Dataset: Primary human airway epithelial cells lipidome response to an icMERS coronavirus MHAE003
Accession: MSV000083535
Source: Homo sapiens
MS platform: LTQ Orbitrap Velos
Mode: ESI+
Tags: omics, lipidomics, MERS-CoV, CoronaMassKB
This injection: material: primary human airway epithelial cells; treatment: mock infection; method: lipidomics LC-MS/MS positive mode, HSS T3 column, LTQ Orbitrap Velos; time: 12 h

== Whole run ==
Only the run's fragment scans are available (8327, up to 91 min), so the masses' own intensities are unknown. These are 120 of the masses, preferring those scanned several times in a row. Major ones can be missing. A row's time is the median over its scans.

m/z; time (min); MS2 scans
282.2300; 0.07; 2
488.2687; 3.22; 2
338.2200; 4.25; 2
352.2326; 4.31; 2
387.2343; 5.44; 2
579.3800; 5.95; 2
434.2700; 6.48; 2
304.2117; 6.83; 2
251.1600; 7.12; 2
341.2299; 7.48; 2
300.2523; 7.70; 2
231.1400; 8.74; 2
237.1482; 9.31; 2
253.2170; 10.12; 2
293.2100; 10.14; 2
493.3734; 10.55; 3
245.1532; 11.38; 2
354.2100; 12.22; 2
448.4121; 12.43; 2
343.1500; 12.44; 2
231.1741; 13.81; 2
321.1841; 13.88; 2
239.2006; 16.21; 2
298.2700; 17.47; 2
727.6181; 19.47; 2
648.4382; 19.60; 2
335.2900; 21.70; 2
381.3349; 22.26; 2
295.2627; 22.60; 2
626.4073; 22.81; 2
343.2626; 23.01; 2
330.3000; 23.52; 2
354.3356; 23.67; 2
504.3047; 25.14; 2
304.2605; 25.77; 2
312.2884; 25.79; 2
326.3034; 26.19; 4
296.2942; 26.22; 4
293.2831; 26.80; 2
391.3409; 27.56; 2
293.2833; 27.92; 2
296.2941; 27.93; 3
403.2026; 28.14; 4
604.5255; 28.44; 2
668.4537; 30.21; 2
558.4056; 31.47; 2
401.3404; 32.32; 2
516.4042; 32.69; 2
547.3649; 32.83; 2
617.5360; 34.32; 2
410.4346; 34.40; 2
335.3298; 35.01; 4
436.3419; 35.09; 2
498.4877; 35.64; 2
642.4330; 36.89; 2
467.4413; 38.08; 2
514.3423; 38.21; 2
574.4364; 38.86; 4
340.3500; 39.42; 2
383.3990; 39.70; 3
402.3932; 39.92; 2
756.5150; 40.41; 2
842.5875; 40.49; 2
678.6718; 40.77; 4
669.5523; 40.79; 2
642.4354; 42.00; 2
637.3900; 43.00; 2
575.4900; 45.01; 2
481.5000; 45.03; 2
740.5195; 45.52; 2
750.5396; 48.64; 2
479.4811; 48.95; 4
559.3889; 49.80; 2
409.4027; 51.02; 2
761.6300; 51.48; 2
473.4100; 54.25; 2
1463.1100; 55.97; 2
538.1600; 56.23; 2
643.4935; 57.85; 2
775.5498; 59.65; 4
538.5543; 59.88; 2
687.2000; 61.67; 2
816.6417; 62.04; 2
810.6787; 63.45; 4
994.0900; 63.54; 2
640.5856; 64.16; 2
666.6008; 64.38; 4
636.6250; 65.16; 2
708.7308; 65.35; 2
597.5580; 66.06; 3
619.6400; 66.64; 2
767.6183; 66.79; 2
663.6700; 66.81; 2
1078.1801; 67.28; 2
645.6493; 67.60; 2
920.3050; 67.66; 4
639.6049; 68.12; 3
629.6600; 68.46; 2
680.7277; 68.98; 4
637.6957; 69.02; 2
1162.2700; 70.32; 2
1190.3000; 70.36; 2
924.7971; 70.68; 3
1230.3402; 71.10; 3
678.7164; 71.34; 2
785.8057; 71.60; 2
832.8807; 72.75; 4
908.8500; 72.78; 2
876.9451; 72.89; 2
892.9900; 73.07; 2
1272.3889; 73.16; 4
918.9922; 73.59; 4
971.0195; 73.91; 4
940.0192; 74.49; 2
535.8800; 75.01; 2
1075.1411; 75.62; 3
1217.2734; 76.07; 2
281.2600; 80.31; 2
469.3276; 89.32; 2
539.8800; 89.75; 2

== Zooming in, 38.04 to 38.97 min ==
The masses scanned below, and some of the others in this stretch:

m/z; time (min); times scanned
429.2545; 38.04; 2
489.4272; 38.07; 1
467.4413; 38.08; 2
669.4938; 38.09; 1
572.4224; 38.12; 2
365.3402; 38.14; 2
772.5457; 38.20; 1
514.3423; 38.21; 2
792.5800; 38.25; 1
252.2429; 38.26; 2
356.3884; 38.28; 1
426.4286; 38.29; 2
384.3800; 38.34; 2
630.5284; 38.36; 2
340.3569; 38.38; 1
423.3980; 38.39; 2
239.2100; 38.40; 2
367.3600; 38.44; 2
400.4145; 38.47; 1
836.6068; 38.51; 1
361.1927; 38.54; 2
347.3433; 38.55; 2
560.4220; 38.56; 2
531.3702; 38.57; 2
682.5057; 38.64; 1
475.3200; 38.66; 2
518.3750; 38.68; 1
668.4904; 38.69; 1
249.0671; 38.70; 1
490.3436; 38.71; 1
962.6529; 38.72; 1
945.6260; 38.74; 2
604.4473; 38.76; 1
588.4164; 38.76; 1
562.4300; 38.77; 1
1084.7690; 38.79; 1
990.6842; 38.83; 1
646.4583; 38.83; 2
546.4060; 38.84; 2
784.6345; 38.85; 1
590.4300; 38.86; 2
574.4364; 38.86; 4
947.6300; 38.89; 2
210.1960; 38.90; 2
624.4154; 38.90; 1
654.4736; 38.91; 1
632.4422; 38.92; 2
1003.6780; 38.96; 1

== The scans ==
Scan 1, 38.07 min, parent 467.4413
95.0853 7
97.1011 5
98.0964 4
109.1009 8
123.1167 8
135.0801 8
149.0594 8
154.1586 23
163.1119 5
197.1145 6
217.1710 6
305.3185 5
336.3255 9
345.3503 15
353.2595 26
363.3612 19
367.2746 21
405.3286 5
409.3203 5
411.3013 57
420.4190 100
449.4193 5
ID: Low-mass fragments fit 154.1586 C10H20N+, 123.1167 C9H15+, 109.1009 C8H13+, 95.0853 C7H11+. Formula: undetermined. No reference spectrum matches.

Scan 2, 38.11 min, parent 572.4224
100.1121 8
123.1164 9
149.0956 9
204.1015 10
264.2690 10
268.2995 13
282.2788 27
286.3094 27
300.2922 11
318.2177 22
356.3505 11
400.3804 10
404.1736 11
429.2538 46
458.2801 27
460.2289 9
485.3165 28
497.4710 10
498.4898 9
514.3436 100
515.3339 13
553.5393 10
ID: Low-mass fragments fit 123.1164 C9H15+, 100.1121 C6H14N+. Formula: undetermined. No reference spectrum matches.

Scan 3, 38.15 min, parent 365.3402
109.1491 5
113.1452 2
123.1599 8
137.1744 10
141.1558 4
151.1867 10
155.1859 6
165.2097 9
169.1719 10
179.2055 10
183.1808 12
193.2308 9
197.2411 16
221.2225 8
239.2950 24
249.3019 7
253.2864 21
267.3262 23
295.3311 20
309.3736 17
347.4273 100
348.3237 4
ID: The ion is C24H45O2+. A better scan would help confirm this. Some main peaks are unassigned, so the spectrum may be mixed.

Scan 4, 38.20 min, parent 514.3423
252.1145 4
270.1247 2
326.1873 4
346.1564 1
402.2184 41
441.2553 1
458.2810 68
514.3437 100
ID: Losses from the precursor: C4H8 to 458.2810. Tentative formulas, best first: C31H49NO3P+ 0.14. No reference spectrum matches.

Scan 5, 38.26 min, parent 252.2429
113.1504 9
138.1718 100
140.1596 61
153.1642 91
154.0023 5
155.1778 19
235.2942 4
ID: The ion is C15H30N3+. A better scan would help confirm this. Some main peaks are unassigned, so the spectrum may be mixed.

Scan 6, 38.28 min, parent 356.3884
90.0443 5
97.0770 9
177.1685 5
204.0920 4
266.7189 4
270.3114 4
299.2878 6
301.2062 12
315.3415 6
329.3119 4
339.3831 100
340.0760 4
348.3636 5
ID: Tentative composition C23H50NO+. A better scan would help confirm this.

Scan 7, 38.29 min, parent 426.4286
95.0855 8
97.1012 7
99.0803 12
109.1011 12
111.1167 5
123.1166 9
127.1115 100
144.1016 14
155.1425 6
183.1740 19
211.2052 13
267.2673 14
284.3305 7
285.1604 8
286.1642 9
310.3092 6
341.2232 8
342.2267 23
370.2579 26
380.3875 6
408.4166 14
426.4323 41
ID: Tentative formulas, best first: C27H56NO2+ 0.85. If right, neutral C27H55NO2, [M+H]+. Assuming C27H56NO2+: fragment formulas: 408.4166 C27H54NO+, 380.3875 C25H50NO+, 310.3092 C20H40NO+, 284.3305 C19H42N+, 267.2673 C18H35O+, 211.2052 C14H27O+, 183.1740 C12H23O+, 155.1425 C10H19O+, 144.1016 C7H14NO2+, 127.1115 C8H15O+, 123.1166 C9H15+, 111.1167 C8H15+, 109.1011 C8H13+, 99.0803 C6H11O+, 97.1012 C7H13+, 95.0855 C7H11+. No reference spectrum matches.

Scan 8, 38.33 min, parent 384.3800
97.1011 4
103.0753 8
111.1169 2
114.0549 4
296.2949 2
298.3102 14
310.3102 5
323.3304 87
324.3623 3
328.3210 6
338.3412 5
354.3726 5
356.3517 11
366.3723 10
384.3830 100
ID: C24H50NO2+; most likely C24H49NO2 as [M+H]+. No structure assigned. Confidence 0.78.
Chance of each structure for C24H49NO2 [M+H]+: NAE 22:0, CCCCCCCCCCCCCCCCCCCCCC(=O)NCCO: 29%; other: 71%
Annotated peaks: 97.1011 C7H13+; 103.0753 C5H11O2+; 298.3102 C19H40NO+ (C5H10O lost); 310.3102 C20H40NO+ (C4H10O lost); 323.3304 C22H43O+ (C2H7NO lost); 328.3210 C20H42NO2+ (C4H8 lost); 338.3412 C22H44NO+ (C2H6O lost); 354.3726 C23H48NO+ (CH2O lost); 356.3517 C22H46NO2+ (C2H4 lost); 366.3723 C24H48NO+ (H2O lost); 384.3830 precursor

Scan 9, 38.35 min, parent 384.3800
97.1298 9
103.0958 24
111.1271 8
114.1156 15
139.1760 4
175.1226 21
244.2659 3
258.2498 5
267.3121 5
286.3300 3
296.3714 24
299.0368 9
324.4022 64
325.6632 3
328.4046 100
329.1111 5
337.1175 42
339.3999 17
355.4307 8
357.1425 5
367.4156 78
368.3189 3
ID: Tentative composition C24H50NO2+. A better scan would help confirm this. Some main peaks are unassigned, so the spectrum may be mixed.

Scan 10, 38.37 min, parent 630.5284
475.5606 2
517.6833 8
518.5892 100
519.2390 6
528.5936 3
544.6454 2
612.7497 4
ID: Likely inorganic or metal-containing ion. Confidence 0.80.

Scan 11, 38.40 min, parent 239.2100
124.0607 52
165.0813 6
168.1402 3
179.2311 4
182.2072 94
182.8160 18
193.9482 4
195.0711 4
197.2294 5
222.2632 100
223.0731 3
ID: The ion is C14H27N2O+. A better scan would help confirm this. Some main peaks are unassigned, so the spectrum may be mixed.

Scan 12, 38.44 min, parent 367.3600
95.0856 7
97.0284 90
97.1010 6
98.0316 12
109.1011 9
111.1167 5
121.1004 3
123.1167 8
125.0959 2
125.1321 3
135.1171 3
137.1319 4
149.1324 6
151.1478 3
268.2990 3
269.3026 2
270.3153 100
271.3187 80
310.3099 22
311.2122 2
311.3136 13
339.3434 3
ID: Low-mass fragments fit 149.1324 C11H17+, 123.1167 C9H15+, 111.1167 C8H15+, 109.1011 C8H13+, 97.1010 C7H13+, 97.0284 C5H5O2+, 95.0856 C7H11+. Formula: undetermined. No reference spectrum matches.

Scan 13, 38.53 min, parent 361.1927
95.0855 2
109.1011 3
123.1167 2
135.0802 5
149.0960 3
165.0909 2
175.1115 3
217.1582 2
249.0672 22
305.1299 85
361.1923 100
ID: Tentative composition C21H30O3P+. Confidence 0.70.
Chance of each structure for C21H29O3P [M+H]+: CC(C)(C)c1ccc(OP(C)(=O)Oc2ccc(C(C)(C)C)cc2)cc1: 20%; CC(C)(C)c1ccccc1OP(C)(=O)Oc1ccccc1C(C)(C)C (in silico): 4%; other: 76%
Annotated peaks: 249.0672 C13H14O3P+; 305.1299 C17H22O3P+ (C4H8 lost); 361.1923 precursor

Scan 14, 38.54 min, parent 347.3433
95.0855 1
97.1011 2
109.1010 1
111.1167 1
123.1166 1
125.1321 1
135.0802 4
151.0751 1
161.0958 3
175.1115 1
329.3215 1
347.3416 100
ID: Low-mass fragments fit 125.1321 C9H17+, 123.1166 C9H15+, 111.1167 C8H15+, 109.1010 C8H13+, 97.1011 C7H13+, 95.0855 C7H11+. Formula: undetermined. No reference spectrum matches.

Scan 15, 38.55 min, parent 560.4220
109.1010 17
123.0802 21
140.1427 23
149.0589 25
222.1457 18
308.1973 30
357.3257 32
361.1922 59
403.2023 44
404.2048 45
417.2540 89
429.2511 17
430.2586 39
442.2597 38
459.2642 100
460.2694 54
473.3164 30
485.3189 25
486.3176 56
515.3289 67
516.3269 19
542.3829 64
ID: Low-mass fragments fit 140.1427 C9H18N+, 109.1010 C8H13+. Formula: undetermined. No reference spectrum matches.

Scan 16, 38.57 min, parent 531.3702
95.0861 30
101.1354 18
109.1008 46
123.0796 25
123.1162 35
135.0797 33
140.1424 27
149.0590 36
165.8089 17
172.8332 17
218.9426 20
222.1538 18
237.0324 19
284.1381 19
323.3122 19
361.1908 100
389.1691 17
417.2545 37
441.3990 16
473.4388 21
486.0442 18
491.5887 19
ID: Low-mass fragments fit 140.1424 C9H18N+, 123.1162 C9H15+, 109.1008 C8H13+, 95.0861 C7H11+. Formula: undetermined. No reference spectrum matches.

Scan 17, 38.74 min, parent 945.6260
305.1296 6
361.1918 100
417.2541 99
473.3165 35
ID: Tentative composition C58H91O6P2+. Another ion of the same compound would help confirm this. Confidence 0.58.
Annotated peaks: 305.1296 C17H22O3P+

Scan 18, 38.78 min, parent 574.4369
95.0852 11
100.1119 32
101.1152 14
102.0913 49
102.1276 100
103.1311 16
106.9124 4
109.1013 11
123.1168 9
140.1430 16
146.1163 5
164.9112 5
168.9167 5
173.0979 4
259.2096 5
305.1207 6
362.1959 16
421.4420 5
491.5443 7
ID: Low-mass fragments fit 140.1430 C9H18N+, 123.1168 C9H15+, 109.1013 C8H13+, 102.1276 C6H16N+, 100.1119 C6H14N+, 95.0852 C7H11+. Formula: undetermined. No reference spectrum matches.

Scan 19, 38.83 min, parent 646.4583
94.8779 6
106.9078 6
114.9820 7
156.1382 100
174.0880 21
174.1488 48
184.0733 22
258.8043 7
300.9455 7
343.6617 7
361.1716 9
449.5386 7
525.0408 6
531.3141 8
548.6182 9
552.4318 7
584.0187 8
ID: Low-mass fragments fit 174.1488 C9H20NO2+, 156.1382 C9H18NO+. Formula: undetermined. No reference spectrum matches.

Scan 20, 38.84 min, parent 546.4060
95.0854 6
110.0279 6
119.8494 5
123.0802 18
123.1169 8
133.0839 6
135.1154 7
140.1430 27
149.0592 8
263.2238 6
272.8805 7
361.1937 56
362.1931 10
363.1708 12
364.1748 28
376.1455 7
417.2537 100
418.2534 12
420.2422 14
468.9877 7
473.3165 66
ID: Low-mass fragments fit 140.1430 C9H18N+, 123.1169 C9H15+, 95.0854 C7H11+. Formula: undetermined. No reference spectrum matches.

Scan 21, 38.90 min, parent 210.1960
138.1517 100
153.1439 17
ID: The ion is C12H24N3+. A better scan would help confirm this. Some main peaks are unassigned, so the spectrum may be mixed.

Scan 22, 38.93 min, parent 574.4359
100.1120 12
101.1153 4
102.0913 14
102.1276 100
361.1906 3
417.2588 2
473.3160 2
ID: Low-mass fragments fit 102.1276 C6H16N+, 100.1120 C6H14N+. Tentative formulas, best first: C35H61NO3P+ 0.11. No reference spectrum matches.

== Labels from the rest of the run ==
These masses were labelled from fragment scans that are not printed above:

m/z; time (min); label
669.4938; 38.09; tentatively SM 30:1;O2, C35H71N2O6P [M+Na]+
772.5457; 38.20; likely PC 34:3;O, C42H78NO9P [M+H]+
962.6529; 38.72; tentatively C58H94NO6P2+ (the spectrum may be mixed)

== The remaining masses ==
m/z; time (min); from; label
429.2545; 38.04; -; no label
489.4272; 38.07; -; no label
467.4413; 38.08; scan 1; no label
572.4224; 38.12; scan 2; no label
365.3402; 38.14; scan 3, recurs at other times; probably C24H45O2+ (the spectrum may be mixed) (perhaps background, or a peak's tail)
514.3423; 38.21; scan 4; no label
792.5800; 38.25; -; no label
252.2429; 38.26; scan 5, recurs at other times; probably C15H30N3+ (the spectrum may be mixed) (perhaps background, or a peak's tail)
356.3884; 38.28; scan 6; tentatively C23H50NO+
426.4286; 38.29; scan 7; no label
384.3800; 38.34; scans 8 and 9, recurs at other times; probably C24H49NO2 [M+H]+ (perhaps background, or a peak's tail)
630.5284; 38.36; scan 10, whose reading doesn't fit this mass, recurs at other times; no label (perhaps background, or a peak's tail)
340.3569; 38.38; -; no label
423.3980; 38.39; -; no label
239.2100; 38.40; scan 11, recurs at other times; probably C14H27N2O+ (the spectrum may be mixed) (perhaps background, or a peak's tail)
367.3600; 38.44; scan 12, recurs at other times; no label (perhaps background, or a peak's tail)
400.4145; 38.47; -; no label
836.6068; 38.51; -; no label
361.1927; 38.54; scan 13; tentatively C21H30O3P+
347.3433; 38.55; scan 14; no label
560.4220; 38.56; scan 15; no label
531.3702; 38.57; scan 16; no label
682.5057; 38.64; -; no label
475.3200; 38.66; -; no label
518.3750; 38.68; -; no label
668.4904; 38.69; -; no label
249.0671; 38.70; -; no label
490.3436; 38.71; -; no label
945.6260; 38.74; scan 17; tentatively C58H91O6P2+
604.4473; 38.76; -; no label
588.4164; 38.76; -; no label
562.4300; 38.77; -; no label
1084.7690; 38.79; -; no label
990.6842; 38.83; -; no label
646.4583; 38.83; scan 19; no label
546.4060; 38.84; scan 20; no label
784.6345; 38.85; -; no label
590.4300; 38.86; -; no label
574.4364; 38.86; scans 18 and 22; no label
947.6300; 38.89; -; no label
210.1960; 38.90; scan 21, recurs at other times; probably C12H24N3+ (the spectrum may be mixed) (perhaps background, or a peak's tail)
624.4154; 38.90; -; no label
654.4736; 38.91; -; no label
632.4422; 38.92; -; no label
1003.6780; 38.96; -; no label